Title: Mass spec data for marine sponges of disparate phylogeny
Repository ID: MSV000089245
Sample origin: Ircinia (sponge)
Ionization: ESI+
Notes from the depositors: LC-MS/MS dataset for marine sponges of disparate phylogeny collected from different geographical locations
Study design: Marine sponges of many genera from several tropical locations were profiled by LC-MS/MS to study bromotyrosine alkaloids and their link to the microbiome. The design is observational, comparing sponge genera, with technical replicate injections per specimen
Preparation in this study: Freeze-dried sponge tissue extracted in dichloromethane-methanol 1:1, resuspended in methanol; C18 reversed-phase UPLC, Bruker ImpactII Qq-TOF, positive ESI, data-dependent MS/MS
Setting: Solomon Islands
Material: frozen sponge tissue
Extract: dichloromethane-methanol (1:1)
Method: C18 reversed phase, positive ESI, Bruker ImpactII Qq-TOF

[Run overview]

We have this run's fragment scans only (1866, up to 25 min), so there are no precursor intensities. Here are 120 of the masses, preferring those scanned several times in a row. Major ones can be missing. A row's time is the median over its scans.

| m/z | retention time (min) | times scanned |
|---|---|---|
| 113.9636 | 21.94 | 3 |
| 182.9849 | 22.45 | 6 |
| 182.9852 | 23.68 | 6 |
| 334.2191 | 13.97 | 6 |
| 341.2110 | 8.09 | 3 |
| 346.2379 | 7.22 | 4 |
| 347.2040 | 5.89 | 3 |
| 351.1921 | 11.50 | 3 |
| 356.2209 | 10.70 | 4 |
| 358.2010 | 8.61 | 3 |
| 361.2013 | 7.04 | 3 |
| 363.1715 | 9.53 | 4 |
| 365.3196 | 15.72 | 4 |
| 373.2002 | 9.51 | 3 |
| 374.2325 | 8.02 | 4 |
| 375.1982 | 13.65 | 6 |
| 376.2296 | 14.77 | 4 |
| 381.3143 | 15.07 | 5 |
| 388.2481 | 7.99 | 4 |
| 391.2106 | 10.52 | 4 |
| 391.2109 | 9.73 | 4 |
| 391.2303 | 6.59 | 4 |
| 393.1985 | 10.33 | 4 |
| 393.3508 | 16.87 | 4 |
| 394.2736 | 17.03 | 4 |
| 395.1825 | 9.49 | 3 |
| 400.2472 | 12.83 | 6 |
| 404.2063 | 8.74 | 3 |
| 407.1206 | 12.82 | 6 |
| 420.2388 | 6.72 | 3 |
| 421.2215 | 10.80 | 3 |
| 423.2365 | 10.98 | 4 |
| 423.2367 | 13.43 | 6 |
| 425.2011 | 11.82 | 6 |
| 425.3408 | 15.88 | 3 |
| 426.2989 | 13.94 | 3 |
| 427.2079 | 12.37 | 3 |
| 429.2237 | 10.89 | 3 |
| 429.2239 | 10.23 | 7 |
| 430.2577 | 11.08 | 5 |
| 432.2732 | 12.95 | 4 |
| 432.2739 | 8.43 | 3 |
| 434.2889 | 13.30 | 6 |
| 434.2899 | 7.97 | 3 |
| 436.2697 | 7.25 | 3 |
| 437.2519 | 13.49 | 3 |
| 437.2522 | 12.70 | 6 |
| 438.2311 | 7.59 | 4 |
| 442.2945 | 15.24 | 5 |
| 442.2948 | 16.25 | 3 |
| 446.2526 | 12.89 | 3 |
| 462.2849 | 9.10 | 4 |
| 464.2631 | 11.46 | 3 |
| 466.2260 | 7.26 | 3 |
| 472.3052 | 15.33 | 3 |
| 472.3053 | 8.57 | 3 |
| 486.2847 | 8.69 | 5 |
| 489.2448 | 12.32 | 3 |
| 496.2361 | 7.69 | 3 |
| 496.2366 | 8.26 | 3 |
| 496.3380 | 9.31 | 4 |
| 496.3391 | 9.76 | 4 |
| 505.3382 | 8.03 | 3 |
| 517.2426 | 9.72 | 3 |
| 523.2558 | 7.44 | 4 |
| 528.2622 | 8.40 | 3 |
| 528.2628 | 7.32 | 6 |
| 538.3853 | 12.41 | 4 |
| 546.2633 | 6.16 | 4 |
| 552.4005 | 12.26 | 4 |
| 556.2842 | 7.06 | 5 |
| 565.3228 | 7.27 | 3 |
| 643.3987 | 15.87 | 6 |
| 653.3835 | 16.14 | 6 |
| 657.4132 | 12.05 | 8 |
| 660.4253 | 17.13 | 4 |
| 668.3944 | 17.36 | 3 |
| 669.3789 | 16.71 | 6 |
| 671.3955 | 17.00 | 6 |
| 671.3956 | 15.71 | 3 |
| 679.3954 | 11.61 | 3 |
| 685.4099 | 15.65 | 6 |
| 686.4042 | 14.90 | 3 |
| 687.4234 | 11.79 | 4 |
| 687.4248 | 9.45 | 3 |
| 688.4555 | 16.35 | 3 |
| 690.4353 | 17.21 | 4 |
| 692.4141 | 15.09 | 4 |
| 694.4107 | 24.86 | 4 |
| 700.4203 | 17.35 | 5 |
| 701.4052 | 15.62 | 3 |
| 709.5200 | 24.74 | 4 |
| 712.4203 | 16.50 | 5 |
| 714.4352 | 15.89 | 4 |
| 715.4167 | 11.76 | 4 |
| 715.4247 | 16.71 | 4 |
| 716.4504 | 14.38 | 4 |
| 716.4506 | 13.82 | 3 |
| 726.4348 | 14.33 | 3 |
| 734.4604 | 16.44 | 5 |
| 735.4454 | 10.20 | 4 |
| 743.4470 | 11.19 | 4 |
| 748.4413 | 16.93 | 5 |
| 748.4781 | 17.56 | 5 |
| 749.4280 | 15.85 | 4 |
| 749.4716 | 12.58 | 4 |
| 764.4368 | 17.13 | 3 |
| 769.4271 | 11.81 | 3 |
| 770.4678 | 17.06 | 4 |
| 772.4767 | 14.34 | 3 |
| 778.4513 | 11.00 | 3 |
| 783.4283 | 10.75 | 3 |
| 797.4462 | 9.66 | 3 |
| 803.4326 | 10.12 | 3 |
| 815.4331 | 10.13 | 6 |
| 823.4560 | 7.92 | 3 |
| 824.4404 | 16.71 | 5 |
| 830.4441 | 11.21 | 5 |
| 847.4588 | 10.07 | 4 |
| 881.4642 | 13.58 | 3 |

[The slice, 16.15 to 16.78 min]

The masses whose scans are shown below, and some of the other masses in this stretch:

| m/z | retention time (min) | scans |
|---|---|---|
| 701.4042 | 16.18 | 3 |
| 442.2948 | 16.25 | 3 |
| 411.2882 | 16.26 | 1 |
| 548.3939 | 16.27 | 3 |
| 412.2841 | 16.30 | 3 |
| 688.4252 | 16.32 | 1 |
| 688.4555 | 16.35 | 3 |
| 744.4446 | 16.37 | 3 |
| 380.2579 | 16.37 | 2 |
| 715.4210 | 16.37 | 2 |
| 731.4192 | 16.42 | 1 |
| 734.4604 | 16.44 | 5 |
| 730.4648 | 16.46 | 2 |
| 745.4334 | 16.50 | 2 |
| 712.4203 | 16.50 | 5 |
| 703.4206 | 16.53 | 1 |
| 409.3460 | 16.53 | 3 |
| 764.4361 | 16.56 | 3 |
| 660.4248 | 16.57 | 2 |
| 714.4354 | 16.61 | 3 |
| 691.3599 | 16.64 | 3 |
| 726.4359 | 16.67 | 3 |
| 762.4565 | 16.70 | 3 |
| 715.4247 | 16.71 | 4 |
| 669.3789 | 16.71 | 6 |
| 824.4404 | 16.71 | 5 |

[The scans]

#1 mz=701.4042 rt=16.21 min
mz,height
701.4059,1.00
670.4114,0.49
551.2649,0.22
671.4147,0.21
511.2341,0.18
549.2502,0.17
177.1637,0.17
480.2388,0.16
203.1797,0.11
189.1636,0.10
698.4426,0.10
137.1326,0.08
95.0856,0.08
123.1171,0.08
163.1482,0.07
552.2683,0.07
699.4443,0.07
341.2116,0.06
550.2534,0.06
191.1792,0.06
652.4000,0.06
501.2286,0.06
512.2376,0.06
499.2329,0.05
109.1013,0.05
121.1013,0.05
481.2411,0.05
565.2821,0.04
Small ions: 163.1482 C12H19+, 123.1171 C9H15+, 121.1013 C9H13+, 109.1013 C8H13+, 95.0856 C7H11+.

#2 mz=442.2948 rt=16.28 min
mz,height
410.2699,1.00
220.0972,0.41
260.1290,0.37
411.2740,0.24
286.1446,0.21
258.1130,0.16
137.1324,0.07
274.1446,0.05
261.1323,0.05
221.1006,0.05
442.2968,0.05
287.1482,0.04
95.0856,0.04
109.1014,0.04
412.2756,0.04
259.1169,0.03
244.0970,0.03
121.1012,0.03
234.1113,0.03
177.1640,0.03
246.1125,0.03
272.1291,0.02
C27H40NO4+; most likely C27H39NO4 as [M+H]+. No structure assigned.
Peaks:
  442.2968 precursor
  410.2699 C26H36NO3+
  286.1446 C17H20NO3+
  274.1446 C16H20NO3+
  260.1290 C15H18NO3+
  258.1130 C15H16NO3+
  220.0972 C12H14NO3+

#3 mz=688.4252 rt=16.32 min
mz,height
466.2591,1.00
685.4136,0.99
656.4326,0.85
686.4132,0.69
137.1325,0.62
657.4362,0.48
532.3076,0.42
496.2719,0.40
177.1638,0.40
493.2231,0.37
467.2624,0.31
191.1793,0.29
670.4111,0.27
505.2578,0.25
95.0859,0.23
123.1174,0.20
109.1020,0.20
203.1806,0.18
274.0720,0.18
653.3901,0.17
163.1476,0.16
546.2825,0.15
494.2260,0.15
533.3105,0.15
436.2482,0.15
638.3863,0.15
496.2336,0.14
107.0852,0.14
Losses from the precursor: H2O to 670.4111, H2O + NH3 to 653.3901. Small ions: 163.1476 C12H19+, 123.1174 C9H15+, 109.1020 C8H13+, 107.0852 C8H11+, 95.0859 C7H11+.

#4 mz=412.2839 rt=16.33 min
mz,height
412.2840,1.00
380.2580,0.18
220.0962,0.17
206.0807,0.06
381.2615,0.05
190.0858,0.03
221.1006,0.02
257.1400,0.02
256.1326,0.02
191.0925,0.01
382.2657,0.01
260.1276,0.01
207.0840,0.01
Best ion formula, uncertain: C26H38NO3+.
Peaks:
  412.2840 precursor
  380.2580 C25H34NO2+
  256.1326 C16H18NO2+
  220.0962 C12H14NO3+
  206.0807 C11H12NO3+
  190.0858 C11H12NO2+

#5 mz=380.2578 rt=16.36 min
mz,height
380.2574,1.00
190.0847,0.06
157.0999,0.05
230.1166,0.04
C25H34NO2+; most likely C25H33NO2 as [M+H]+. No structure assigned.
Possible structures for C25H33NO2 [M+H]+ (probability):
  CC1=CCCC2C1(C)C=CC(C)C2(C)Cc1cc(N2CCCC2=O)ccc1O (in silico) 7%
  C=CC(CC=CCC)CC=CC(CCC)C1CC(=O)N(c2ccccc2)C1=O 6%
  other 87%
Peaks:
  380.2574 precursor
  230.1166 C14H16NO2+
  190.0847 C11H12NO2+
  157.0999 C12H13+

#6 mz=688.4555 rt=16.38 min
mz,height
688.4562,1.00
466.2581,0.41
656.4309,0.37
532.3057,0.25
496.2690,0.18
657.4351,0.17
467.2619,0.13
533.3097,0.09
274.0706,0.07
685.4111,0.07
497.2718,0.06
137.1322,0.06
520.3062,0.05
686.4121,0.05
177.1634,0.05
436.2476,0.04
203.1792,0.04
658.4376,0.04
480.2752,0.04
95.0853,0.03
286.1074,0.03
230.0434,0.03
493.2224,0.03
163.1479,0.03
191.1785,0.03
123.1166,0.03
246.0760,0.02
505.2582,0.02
Losses from the precursor: CH4O to 656.4309. Small ions: 163.1479 C12H19+, 123.1166 C9H15+, 95.0853 C7H11+. Ranked ion formulas (unconfirmed): C43H62NO6+ 0.09.

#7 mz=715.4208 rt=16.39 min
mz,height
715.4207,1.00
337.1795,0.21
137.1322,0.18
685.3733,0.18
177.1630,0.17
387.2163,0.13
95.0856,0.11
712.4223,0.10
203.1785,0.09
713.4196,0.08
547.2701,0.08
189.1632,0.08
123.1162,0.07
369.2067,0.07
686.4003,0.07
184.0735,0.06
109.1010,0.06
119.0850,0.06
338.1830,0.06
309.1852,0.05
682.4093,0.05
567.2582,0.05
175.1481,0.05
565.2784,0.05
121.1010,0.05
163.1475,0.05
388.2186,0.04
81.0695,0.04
Small ions: 163.1475 C12H19+, 123.1162 C9H15+, 121.1010 C9H13+, 119.0850 C9H11+, 109.1010 C8H13+, 95.0856 C7H11+, 81.0695 C6H9+.

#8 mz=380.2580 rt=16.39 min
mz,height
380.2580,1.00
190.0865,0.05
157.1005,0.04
C25H34NO2+; most likely C25H33NO2 as [M+H]+. No structure assigned. A better scan would help confirm this.
Possible structures for C25H33NO2 [M+H]+ (probability):
  CC1=CCCC2C1(C)C=CC(C)C2(C)Cc1cc(N2CCCC2=O)ccc1O (in silico) 6%
  C=CC(CC=CCC)CC=CC(CCC)C1CC(=O)N(c2ccccc2)C1=O 4%
  other 90%
Peaks:
  380.2580 precursor
  190.0865 C11H12NO2+
  157.1005 C12H13+

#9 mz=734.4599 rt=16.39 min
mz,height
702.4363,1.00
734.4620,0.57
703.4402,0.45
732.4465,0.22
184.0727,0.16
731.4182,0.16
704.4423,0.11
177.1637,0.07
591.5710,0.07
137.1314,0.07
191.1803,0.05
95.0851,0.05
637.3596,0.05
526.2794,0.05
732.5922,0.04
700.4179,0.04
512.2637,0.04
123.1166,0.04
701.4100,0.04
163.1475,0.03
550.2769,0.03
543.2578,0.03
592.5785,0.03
Losses from the precursor: CH4O to 702.4363. Small ions: 95.0851 C7H11+.

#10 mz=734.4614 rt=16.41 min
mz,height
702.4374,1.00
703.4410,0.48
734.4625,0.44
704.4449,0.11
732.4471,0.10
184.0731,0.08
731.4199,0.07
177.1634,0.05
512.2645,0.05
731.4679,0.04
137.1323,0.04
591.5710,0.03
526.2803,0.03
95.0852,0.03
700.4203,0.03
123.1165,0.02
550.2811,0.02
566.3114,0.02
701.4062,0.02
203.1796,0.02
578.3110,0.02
Losses from the precursor: CH4O to 702.4374. Ranked ion formulas (unconfirmed): C44H64NO8+ 0.38.

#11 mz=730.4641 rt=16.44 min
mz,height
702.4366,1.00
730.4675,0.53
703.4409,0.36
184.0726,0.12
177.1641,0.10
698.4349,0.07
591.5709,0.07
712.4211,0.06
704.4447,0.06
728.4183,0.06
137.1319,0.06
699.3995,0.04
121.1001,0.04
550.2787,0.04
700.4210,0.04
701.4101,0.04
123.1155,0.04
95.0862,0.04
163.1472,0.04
Tentatively the lipid PS 32:3 (C38H68NO10P, [M+H]+).
Peaks:
  730.4675 precursor
  702.4366 C36H65NO10P+
  698.4349 C37H65NO9P+
  550.2787 C25H45NO10P+
  184.0726 C5H15NO4P+
  121.1001 C9H13+

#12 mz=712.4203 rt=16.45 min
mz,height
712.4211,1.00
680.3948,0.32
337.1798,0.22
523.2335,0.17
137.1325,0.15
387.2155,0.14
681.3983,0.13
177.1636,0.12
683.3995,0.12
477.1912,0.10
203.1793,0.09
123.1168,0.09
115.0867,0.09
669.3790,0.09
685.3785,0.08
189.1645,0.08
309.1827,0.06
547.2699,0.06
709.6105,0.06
Losses from the precursor: CH4O to 680.3948. Small ions: 123.1168 C9H15+, 115.0867 C5H11N2O+.

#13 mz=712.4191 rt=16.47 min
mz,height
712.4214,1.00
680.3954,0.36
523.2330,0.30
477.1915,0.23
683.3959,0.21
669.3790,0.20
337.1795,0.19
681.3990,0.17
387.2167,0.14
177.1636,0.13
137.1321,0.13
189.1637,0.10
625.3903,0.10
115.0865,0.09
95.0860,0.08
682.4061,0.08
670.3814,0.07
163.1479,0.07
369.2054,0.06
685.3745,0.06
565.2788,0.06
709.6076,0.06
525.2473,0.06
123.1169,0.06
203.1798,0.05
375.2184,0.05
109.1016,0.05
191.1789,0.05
Losses from the precursor: CH2O to 682.4061, CH4O to 680.3954. Small ions: 163.1479 C12H19+, 123.1169 C9H15+, 115.0865 C5H11N2O+, 109.1016 C8H13+, 95.0860 C7H11+. Ranked ion formulas (unconfirmed): C44H58NO7+ 0.10.

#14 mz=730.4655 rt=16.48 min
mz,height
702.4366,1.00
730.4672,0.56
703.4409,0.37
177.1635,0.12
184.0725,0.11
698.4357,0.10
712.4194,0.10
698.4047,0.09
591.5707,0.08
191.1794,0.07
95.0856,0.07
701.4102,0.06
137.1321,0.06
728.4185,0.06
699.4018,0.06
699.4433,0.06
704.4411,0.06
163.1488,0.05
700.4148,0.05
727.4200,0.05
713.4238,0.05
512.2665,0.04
Tentatively the lipid PS 32:3 (C38H68NO10P, [M+H]+).
Peaks:
  730.4672 precursor
  702.4366 C36H65NO10P+
  700.4148 C36H63NO10P+
  698.4357 C37H65NO9P+
  191.1794 C14H23+
  184.0725 C5H15NO4P+
  163.1488 C12H19+
  95.0856 C7H11+

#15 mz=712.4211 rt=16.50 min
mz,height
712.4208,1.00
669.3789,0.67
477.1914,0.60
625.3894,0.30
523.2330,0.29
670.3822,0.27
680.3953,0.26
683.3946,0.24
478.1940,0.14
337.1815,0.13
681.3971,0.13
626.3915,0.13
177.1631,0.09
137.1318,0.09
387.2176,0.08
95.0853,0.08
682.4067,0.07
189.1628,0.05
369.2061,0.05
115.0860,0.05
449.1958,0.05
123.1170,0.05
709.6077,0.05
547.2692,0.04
Losses from the precursor: CH2O to 682.4067, CH4O to 680.3953. Small ions: 123.1170 C9H15+, 115.0860 C5H11N2O+, 95.0853 C7H11+. Ranked ion formulas (unconfirmed): C44H58NO7+ 0.10.

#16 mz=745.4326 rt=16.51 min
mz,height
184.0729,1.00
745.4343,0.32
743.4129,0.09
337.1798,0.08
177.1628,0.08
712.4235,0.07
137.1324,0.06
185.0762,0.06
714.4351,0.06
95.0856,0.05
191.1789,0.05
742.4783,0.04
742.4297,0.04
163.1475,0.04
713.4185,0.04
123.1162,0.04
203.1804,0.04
Small ions: 95.0856 C7H11+.

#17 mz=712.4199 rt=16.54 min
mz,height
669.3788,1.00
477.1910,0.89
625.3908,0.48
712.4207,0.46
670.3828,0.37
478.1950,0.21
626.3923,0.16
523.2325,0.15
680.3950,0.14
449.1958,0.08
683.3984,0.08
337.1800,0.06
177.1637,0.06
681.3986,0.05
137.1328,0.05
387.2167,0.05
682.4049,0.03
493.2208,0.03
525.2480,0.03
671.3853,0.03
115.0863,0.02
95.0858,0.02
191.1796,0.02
Losses from the precursor: CH4O to 680.3950. Ranked ion formulas (unconfirmed): C44H58NO7+ 0.17.

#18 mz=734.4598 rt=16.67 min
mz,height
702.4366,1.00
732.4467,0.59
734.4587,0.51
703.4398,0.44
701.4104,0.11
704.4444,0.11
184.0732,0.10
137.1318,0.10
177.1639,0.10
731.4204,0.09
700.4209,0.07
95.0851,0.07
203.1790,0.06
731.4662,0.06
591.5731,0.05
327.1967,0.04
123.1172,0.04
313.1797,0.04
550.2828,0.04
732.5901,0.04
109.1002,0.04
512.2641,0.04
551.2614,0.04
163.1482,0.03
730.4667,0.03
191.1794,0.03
Small ions: 95.0851 C7H11+.

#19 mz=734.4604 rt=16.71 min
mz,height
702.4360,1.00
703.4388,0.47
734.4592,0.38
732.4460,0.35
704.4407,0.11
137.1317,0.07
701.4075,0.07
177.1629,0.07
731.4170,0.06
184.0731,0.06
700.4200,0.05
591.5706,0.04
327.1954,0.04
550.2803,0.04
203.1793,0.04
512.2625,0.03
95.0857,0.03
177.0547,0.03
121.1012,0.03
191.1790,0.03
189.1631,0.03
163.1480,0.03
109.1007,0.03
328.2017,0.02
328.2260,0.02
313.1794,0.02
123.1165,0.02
Losses from the precursor: CH4O to 702.4360. Ranked ion formulas (unconfirmed): C44H64NO8+ 0.10.

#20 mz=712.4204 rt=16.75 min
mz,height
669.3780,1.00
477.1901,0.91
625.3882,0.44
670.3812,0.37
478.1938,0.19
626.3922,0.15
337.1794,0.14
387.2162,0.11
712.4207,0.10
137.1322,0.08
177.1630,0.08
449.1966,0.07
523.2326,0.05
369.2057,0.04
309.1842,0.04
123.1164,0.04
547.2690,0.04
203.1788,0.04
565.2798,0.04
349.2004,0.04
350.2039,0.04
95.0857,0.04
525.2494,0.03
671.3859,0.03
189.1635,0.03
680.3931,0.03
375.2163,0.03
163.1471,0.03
Ranked ion formulas (unconfirmed): C44H58NO7+ 0.09.

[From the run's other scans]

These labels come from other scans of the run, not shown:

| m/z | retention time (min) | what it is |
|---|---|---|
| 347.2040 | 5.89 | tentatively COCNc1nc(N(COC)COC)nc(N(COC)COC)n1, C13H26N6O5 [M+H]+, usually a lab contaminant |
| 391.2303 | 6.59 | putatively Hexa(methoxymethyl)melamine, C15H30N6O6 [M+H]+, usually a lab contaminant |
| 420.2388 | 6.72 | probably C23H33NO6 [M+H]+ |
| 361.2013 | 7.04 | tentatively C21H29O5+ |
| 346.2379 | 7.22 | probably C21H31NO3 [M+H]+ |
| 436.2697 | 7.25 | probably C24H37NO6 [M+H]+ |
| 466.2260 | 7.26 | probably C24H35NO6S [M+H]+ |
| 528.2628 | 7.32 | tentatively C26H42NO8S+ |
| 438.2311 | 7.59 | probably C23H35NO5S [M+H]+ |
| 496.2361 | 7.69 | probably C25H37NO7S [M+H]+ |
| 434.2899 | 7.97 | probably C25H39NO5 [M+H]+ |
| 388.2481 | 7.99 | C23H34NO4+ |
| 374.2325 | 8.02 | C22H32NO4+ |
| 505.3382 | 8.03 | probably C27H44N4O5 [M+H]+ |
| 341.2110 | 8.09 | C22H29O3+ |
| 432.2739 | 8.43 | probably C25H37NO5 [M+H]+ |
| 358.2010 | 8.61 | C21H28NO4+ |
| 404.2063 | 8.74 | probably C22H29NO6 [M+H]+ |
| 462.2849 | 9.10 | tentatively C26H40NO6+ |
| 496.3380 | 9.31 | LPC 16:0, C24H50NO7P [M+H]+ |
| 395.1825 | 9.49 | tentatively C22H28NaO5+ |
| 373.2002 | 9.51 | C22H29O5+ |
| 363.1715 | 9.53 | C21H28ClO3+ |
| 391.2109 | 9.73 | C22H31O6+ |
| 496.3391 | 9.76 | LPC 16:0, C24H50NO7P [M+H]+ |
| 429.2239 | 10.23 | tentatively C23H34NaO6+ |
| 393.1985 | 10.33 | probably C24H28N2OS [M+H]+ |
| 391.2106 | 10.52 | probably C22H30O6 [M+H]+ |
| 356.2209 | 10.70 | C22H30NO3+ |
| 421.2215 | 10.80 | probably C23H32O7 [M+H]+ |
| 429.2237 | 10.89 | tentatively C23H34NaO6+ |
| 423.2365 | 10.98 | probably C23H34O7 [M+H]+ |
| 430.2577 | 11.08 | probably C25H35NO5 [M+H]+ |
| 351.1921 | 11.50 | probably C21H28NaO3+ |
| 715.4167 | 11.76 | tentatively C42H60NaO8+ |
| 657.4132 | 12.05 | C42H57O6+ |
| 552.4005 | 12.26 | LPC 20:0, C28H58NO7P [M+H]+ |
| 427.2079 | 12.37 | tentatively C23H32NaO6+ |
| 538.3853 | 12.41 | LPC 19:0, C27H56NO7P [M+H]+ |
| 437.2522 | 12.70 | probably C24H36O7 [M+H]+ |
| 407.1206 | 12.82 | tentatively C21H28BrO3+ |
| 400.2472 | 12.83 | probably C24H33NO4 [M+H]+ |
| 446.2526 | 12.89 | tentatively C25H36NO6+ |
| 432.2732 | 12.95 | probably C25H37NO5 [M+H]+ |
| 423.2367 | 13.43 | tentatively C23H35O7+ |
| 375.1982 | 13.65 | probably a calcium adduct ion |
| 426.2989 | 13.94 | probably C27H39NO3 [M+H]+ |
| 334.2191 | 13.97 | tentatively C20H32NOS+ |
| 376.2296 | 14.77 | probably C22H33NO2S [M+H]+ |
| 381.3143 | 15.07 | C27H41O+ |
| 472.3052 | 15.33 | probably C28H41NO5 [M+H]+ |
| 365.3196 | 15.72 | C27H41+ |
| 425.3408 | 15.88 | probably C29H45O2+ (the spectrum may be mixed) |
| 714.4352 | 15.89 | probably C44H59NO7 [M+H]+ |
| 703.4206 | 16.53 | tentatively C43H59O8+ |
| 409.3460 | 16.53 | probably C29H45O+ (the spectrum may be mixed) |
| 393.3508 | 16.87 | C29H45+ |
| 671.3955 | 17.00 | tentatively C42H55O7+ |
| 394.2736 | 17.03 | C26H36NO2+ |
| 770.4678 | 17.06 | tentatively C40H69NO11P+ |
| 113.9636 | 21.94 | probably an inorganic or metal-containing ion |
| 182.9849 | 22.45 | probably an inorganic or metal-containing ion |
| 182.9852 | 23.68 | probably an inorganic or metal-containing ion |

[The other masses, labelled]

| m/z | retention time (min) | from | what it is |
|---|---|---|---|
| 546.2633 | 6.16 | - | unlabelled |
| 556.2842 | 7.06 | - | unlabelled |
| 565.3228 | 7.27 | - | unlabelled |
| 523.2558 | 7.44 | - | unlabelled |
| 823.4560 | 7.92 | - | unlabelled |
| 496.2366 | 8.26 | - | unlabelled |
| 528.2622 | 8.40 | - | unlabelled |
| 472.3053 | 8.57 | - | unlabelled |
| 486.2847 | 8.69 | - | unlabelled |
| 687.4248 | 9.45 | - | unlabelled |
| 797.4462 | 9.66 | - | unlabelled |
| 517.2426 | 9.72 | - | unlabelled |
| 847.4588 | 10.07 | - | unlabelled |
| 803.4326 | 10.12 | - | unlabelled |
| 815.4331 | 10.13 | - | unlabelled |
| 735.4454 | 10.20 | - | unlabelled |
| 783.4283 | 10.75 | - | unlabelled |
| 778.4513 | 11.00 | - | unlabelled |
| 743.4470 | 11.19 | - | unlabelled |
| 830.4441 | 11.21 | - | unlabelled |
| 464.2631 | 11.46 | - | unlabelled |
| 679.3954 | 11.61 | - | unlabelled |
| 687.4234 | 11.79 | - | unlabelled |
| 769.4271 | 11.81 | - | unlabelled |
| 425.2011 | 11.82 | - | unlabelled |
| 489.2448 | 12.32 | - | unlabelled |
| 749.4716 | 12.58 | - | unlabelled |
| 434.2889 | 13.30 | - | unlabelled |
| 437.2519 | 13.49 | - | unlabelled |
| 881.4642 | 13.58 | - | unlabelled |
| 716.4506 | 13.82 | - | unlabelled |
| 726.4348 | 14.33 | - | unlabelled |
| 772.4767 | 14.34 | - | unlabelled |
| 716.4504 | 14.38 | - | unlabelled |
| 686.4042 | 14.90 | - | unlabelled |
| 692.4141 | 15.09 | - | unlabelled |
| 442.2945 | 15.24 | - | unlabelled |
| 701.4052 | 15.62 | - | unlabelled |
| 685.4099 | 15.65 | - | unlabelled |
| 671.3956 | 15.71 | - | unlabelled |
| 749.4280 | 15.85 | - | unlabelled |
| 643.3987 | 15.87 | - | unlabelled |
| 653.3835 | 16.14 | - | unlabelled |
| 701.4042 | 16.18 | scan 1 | unlabelled |
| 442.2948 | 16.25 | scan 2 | probably C27H39NO4 [M+H]+ |
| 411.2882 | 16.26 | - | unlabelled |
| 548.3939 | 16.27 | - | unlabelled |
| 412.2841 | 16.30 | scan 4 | tentatively C26H38NO3+ |
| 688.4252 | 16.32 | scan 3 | unlabelled |
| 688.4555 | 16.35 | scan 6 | unlabelled |
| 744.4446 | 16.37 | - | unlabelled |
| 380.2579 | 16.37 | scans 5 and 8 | probably C25H33NO2 [M+H]+ |
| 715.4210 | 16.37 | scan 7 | unlabelled |
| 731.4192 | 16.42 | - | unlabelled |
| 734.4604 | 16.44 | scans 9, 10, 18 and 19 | unlabelled |
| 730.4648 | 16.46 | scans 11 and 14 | tentatively PS 32:3, C38H68NO10P [M+H]+ |
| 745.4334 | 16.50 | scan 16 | unlabelled |
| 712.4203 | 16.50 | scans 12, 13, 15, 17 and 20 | unlabelled |
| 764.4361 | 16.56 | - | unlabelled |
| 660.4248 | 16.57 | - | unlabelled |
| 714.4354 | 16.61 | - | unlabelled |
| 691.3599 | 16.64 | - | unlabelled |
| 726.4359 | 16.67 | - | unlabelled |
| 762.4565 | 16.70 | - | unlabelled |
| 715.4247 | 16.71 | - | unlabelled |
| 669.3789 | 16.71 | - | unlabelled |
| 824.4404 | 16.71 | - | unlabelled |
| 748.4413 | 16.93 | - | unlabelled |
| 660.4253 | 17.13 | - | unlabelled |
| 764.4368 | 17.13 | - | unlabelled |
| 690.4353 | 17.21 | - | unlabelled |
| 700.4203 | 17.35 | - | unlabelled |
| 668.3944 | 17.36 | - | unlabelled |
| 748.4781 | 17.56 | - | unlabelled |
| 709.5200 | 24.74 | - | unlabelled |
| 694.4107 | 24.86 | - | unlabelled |